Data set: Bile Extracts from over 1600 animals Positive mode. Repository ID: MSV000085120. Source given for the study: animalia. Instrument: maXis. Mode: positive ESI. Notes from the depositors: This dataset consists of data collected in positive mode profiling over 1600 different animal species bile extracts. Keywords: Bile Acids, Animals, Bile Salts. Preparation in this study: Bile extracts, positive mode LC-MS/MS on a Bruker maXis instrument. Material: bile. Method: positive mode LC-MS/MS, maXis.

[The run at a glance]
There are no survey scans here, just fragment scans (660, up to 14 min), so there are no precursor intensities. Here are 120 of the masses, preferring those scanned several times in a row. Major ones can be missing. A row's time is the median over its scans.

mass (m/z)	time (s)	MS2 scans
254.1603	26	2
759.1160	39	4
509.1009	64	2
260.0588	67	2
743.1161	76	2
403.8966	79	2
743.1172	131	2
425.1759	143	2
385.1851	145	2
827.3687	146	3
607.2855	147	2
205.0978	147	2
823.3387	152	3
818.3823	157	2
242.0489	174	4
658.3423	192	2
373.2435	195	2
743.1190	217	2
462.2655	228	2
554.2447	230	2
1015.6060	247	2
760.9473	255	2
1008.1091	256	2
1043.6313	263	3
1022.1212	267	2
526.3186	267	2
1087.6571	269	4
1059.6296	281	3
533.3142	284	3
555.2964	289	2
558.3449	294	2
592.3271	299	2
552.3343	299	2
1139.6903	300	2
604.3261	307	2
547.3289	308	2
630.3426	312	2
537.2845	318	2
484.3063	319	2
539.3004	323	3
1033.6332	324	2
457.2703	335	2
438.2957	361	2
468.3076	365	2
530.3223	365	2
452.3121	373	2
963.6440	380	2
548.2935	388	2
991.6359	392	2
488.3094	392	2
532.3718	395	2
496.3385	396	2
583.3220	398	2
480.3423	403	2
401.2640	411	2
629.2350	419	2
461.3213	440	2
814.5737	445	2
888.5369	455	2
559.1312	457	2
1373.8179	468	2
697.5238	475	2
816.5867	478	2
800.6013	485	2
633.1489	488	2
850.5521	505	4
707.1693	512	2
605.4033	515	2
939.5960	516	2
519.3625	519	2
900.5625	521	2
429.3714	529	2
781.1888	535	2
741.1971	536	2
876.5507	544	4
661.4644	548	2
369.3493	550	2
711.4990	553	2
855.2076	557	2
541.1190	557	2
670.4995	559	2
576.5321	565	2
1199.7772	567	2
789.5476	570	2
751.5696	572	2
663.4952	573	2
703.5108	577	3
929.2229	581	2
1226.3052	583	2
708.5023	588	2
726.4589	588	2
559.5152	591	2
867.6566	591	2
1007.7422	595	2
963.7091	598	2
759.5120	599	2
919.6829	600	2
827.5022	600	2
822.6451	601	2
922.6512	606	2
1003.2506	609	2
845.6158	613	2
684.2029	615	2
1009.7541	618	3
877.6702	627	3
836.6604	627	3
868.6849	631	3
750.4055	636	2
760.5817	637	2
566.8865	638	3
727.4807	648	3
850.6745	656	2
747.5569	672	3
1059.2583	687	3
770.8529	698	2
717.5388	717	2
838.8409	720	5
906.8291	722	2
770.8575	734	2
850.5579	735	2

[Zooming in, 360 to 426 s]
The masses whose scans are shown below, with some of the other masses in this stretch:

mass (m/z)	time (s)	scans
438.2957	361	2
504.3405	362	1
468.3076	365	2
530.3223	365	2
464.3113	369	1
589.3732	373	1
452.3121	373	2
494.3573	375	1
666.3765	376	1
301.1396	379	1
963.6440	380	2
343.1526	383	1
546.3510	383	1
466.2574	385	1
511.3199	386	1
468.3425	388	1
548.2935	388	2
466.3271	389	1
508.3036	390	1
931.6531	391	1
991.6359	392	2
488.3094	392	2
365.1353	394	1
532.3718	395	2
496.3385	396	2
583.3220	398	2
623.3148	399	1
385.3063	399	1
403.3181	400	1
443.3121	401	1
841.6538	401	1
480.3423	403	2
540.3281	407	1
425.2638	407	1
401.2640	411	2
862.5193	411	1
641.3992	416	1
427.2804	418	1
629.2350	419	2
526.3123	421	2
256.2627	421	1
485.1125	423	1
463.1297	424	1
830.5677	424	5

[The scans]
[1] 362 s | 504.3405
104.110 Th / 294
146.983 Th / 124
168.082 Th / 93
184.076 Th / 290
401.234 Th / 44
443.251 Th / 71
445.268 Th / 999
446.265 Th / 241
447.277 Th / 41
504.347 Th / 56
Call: Ion formula probably C24H52NNaO6P+. Class: Glycerophospholipids.
Fragment ions: 146.983 C4H4O4P+ | 445.268 C21H43NaO6P+ (loss of C3H9N) | 446.265 C20H42NNaO6P+ (loss of C4H10) | 504.347 C24H52NNaO6P+ precursor

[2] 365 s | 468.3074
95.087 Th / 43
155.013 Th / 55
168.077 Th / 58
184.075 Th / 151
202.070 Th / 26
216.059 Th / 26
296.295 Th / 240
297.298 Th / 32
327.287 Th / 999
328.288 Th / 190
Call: Composition C22H47NO7P+; not identified further. Class: Glycerophospholipids.
Fragment ions: 168.077 C5H15NO3P+ | 184.075 C12H10NO+ | 296.295 C19H38NO+ | 327.287 C20H39O3+

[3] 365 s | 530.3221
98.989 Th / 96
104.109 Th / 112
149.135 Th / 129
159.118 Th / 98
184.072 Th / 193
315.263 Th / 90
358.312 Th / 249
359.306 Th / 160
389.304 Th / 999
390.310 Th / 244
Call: Composition C27H49NO7P+; not identified further. Class: Glycerophospholipids.
Fragment ions: 184.072 C5H15NO4P+ | 358.312 C24H40NO+ | 389.304 C25H41O3+

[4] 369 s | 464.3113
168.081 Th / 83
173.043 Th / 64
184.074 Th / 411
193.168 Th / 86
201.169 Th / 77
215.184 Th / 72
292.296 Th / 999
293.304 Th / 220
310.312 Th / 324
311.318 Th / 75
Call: Composition C23H47NO6P+; not identified further.

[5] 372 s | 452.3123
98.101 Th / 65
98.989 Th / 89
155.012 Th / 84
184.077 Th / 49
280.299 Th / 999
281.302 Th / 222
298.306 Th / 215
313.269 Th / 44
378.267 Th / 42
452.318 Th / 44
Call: Likely the lipid LPE O-17:1 (C22H46NO6P, [M+H]+). A better scan would help confirm this.
Fragment ions: 280.299 C19H38N+

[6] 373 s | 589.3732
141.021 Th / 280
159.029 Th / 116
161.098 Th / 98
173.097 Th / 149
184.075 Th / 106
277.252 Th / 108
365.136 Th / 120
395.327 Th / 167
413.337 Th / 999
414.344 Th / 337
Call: Ion formula probably C34H53O8+. Some main peaks are unassigned, so the spectrum may be mixed.

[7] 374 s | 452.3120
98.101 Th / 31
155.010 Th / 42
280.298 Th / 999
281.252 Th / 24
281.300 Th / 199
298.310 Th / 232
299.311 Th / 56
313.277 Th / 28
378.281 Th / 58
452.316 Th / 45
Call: Tentatively the lipid LPE O-17:1 (C22H46NO6P, [M+H]+).
Fragment ions: 155.010 C3H8O5P+ | 280.298 C19H38N+ | 298.310 C19H40NO+ | 452.316 C22H47NO6P+ precursor

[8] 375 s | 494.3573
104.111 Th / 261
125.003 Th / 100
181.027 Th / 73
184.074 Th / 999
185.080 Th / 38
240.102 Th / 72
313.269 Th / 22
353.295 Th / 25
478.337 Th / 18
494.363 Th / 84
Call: Ion C25H53NO6P+, likely [M+H]+ of C25H52NO6P; structure open. Class: Glycerophospholipids.

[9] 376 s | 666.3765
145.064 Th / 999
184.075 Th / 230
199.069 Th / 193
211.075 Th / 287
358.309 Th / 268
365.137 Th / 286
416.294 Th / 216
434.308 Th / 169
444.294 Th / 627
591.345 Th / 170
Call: Losses from the precursor: C2H5NO2 to 591.345. No confident formula. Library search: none.

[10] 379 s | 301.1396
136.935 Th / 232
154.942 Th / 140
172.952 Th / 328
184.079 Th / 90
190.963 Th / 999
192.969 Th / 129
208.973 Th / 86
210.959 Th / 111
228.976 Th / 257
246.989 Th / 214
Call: Ion formula probably C16H22NaO4+. This ion alone may not settle the call. Some main peaks are unassigned, so the spectrum may be mixed.

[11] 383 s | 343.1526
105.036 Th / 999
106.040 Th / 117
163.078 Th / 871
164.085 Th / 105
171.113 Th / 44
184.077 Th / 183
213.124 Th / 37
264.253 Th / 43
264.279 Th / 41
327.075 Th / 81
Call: Composition C20H23O5+; not identified further. A better scan would help confirm this. Some main peaks are unassigned, so the spectrum may be mixed.

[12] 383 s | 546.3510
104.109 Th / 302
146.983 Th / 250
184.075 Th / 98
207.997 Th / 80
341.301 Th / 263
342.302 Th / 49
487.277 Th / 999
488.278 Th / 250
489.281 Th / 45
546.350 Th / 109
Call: Tentatively the lipid LPC 18:0 (C26H54NO7P, [M+Na]+).
Fragment ions: 184.075 C12H10NO+ | 207.997 C3H8NNaO6P+ | 487.277 C23H45NaO7P+ (loss of C3H9N) | 546.350 C26H54NNaO7P+ precursor

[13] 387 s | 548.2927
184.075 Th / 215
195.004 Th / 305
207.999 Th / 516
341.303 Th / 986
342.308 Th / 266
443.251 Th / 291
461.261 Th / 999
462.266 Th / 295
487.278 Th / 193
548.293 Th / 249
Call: Composition C24H48NNaO9P+; not identified further. Class: Glycerophospholipids.
Fragment ions: 184.075 C12H10NO+ | 341.303 C21H41O3+ | 487.278 C23H45NaO7P+ (loss of CH3NO2) | 548.293 C24H48NNaO9P+ precursor

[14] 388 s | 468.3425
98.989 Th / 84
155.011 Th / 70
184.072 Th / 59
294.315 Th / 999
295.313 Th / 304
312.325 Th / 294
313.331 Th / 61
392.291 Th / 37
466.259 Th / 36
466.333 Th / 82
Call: Likely the lipid LPE O-18:0 (C23H50NO6P, [M+H]+).
Fragment ions: 155.011 C3H8O5P+ | 184.072 C5H15NO4P+ | 294.315 C20H40N+ | 312.325 C20H42NO+

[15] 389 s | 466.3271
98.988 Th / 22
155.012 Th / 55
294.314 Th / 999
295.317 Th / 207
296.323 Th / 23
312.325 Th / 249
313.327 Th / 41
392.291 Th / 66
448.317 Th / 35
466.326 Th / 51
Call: Composition C23H49NO6P+; not identified further. Class: Glycerophospholipids.
Fragment ions: 294.314 C20H40N+ | 312.325 C20H42NO+ | 392.291 C20H43NO4P+ (loss of C3H6O2) | 466.326 C23H49NO6P+ precursor

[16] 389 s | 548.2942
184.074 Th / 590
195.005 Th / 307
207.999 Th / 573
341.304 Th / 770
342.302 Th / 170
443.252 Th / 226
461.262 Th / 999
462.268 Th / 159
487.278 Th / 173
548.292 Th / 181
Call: Tentatively the lipid LPS 18:0 (C24H48NO9P, [M+Na]+).
Fragment ions: 341.304 C21H41O3+ | 342.302 C20H40NO3+ | 487.278 C23H45NaO7P+ (loss of CH3NO2) | 548.292 C24H48NNaO9P+ precursor

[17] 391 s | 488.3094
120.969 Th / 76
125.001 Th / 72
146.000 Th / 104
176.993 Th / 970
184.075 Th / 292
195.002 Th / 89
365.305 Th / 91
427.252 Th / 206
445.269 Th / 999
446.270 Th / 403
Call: Tentatively the lipid LPE O-18:1 (C23H48NO6P, [M+Na]+).
Fragment ions: 120.969 C2H2O4P+ | 146.000 C4H5NO3P+ | 176.993 C3H7NaO5P+ | 195.002 C3H9NaO6P+ | 445.269 C21H43NaO6P+ (loss of C2H5N)

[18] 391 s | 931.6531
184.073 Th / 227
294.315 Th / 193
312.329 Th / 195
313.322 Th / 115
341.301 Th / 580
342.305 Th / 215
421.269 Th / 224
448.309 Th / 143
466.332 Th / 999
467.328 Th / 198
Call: Comes out with scan 17, and the two masses fit one molecule, C23H48NO6P, as [M+Na]+ there and [2M+H]+ here. Without that clue: Ion formula probably C53H92N2O9P+.
Fragment ions: 184.073 C5H15NO4P+ | 294.315 C20H40N+ | 313.322 C19H41N2O+

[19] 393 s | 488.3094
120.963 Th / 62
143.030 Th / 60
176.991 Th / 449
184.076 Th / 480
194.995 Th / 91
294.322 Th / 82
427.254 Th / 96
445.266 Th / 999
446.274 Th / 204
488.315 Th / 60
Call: Tentatively the lipid LPE O-18:1 (C23H48NO6P, [M+Na]+).
Fragment ions: 176.991 C3H7NaO5P+ | 445.266 C21H43NaO6P+ (loss of C2H5N) | 488.315 C23H48NNaO6P+ precursor

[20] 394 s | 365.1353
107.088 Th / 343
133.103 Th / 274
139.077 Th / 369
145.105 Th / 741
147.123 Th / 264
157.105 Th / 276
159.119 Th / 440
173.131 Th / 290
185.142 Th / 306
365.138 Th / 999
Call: Ion formula probably C20H22NaO5+. A better scan would help confirm this.

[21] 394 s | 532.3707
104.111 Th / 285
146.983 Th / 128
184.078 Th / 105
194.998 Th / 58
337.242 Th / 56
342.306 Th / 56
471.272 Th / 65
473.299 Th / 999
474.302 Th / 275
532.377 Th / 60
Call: Ion C26H56NNaO6P+, likely [M+Na]+ of C26H56NO6P; structure open. Class: Glycerophospholipids. A better scan would help confirm this.
Fragment ions: 146.983 C4H4O4P+ | 473.299 C23H47NaO6P+ (loss of C3H9N) | 532.377 C26H56NNaO6P+ precursor

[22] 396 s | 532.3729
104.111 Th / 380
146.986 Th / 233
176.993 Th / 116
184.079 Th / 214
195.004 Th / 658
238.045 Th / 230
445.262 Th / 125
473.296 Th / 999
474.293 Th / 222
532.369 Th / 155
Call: Tentatively the lipid LPC O-18:0 (C26H56NO6P, [M+Na]+).

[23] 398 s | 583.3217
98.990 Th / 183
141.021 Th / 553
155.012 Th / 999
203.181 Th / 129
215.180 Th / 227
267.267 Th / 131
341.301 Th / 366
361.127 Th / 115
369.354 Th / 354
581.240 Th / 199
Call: Ion formula probably C32H48NaO8+.
Fragment ions: 215.180 C16H23+ | 267.267 C18H35O+ | 369.354 C27H45+

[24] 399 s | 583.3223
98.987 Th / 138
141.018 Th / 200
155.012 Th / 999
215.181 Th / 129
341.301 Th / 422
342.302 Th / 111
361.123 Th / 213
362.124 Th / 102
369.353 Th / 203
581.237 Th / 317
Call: Likely the lipid LPI 18:0 (C27H53O12P, [M+H-H2O]+). A better scan would help confirm this.
Fragment ions: 141.018 C6H5O4+ | 215.181 C16H23+ | 361.123 C12H26O10P+

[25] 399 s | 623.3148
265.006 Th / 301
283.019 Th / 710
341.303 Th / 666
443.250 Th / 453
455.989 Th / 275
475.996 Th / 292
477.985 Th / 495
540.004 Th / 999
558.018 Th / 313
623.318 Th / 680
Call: Composition C27H53NaO12P+; not identified further. A better scan would help confirm this.

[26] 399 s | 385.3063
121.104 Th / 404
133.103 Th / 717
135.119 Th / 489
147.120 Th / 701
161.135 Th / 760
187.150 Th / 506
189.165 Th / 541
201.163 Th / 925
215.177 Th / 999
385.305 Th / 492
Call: Ion formula probably C26H41O2+. This ion alone may not settle the call. Some main peaks are unassigned, so the spectrum may be mixed.

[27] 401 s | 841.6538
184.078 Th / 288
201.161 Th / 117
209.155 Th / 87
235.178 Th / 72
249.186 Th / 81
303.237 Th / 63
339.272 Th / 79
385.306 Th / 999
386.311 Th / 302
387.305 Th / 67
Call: Ion formula probably C52H89O8+. This ion alone may not settle the call. Some main peaks are unassigned, so the spectrum may be mixed.

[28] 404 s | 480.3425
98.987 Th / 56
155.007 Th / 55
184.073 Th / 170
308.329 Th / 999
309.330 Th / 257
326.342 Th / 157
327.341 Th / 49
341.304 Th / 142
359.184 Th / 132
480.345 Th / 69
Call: Ion C24H51NO6P+, likely [M+H]+ of C24H50NO6P; structure open. Class: Glycerophospholipids.
Candidates, with the chance of each: CCCCCCCCCCCCCCC=CC(C[N+](C)(C)C)OP(=O)(O)OCC(O)CO as [M+H]+ 0.05 | CCCCCCCCC=CCCCCCCCCCNCCOP(=O)(O)OCC(O)CO as [M+H]+ (in silico) 0.05 | other 0.90
Fragment ions: 184.073 C5H15NO4P+ | 308.329 C21H42N+ | 326.342 C21H44NO+ | 341.304 C21H41O3+ | 480.345 C24H51NO6P+ precursor

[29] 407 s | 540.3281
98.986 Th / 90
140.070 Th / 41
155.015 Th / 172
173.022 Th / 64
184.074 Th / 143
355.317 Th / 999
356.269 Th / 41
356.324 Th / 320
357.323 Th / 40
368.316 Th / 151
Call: Composition C25H51NO9P+; not identified further.

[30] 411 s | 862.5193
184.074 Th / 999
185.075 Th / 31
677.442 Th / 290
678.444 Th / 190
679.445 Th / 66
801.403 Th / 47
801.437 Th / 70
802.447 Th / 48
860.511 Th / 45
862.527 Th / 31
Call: Ion formula probably C47H77NO11P+.
Fragment ions: 678.444 C38H65NO7P+ | 862.527 C47H77NO11P+ precursor

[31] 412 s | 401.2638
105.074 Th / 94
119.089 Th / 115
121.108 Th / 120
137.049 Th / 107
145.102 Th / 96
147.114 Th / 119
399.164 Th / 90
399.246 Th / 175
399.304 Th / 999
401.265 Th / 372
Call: Ion formula probably C23H38NaO4+. A better scan would help confirm this. Some main peaks are unassigned, so the spectrum may be mixed.

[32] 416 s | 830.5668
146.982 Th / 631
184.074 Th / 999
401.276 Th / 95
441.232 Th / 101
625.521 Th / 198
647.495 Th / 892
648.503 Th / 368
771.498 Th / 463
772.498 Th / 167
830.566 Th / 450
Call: Composition C46H82NNaO8P+; not identified further. Class: Glycerophospholipids.
Fragment ions: 146.982 C2H5NaO4P+ | 771.498 C43H73NaO8P+ (loss of C3H9N) | 830.566 C46H82NNaO8P+ precursor

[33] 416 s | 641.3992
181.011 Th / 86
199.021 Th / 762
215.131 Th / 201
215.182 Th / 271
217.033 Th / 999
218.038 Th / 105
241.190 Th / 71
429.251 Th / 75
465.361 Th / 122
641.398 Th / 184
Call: Ion formula probably C36H58NaO8+.
Fragment ions: 181.011 C6H6NaO5+ | 199.021 C6H8NaO6+ | 465.361 C28H49O5+ | 641.398 C36H58NaO8+ precursor

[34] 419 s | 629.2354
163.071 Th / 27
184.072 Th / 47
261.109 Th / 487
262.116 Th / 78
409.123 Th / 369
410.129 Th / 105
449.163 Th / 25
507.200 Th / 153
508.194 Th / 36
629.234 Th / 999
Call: Ion C34H38NaO10+, likely [M+Na]+ of C34H38O10; structure open. A better scan would help confirm this.
Fragment ions: 261.109 C13H18NaO4+ | 409.123 C21H22NaO7+ | 449.163 C26H25O7+ | 629.234 C34H38NaO10+ precursor

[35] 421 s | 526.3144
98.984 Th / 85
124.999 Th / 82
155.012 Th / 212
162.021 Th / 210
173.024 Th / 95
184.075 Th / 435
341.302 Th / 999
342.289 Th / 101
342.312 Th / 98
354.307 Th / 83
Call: Composition C24H49NO9P+; not identified further.

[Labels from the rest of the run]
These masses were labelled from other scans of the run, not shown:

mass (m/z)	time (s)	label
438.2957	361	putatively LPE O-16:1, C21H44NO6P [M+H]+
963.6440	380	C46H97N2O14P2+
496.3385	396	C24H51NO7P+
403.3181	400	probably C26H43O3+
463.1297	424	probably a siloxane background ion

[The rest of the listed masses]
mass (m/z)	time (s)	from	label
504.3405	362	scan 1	tentatively C24H52NNaO6P+
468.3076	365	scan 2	C22H47NO7P+
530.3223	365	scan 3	C27H49NO7P+
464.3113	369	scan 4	probably C23H47NO6P+
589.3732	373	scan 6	tentatively C34H53O8+ (the spectrum may be mixed)
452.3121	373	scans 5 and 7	likely LPE O-17:1, C22H46NO6P [M+H]+
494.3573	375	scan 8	probably C25H52NO6P [M+H]+
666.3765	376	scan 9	unknown
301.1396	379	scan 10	tentatively C16H22NaO4+ (the spectrum may be mixed)
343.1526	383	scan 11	probably C20H23O5+ (the spectrum may be mixed)
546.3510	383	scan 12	tentatively LPC 18:0, C26H54NO7P [M+Na]+
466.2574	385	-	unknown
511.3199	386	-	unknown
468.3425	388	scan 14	likely LPE O-18:0, C23H50NO6P [M+H]+
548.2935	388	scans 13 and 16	tentatively LPS 18:0, C24H48NO9P [M+Na]+
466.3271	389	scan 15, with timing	probably [M+H]+ of the molecule that gives 488.3094 (tentatively LPE O-18:1)
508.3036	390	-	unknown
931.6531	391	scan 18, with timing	tentatively C53H92N2O9P+, though it may just be [2M+H]+ of the molecule that gives 488.3094 (tentatively LPE O-18:1)
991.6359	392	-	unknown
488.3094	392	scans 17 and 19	tentatively LPE O-18:1, C23H48NO6P [M+Na]+
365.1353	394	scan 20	tentatively C20H22NaO5+
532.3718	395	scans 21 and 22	tentatively LPC O-18:0, C26H56NO6P [M+Na]+
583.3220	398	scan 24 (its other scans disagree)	likely LPI 18:0, C27H53O12P [M+H-H2O]+
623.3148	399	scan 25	probably C27H53NaO12P+
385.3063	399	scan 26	tentatively C26H41O2+ (the spectrum may be mixed)
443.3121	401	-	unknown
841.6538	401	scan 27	tentatively C52H89O8+ (the spectrum may be mixed)
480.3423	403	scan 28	probably C24H50NO6P [M+H]+
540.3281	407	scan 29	probably C25H51NO9P+
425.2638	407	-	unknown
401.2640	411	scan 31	tentatively C23H38NaO4+ (the spectrum may be mixed)
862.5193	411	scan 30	tentatively C47H77NO11P+
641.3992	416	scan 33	tentatively C36H58NaO8+
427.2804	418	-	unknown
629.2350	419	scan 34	probably C34H38O10 [M+Na]+
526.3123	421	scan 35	probably C24H49NO9P+
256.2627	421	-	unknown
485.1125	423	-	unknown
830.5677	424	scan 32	C46H82NNaO8P+

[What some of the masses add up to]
- At 392 s, 2 masses probably come from one molecule, tentatively LPE O-18:1 (C23H48NO6P): 488.3094 [M+Na]+ and 466.3271 [M+H]+.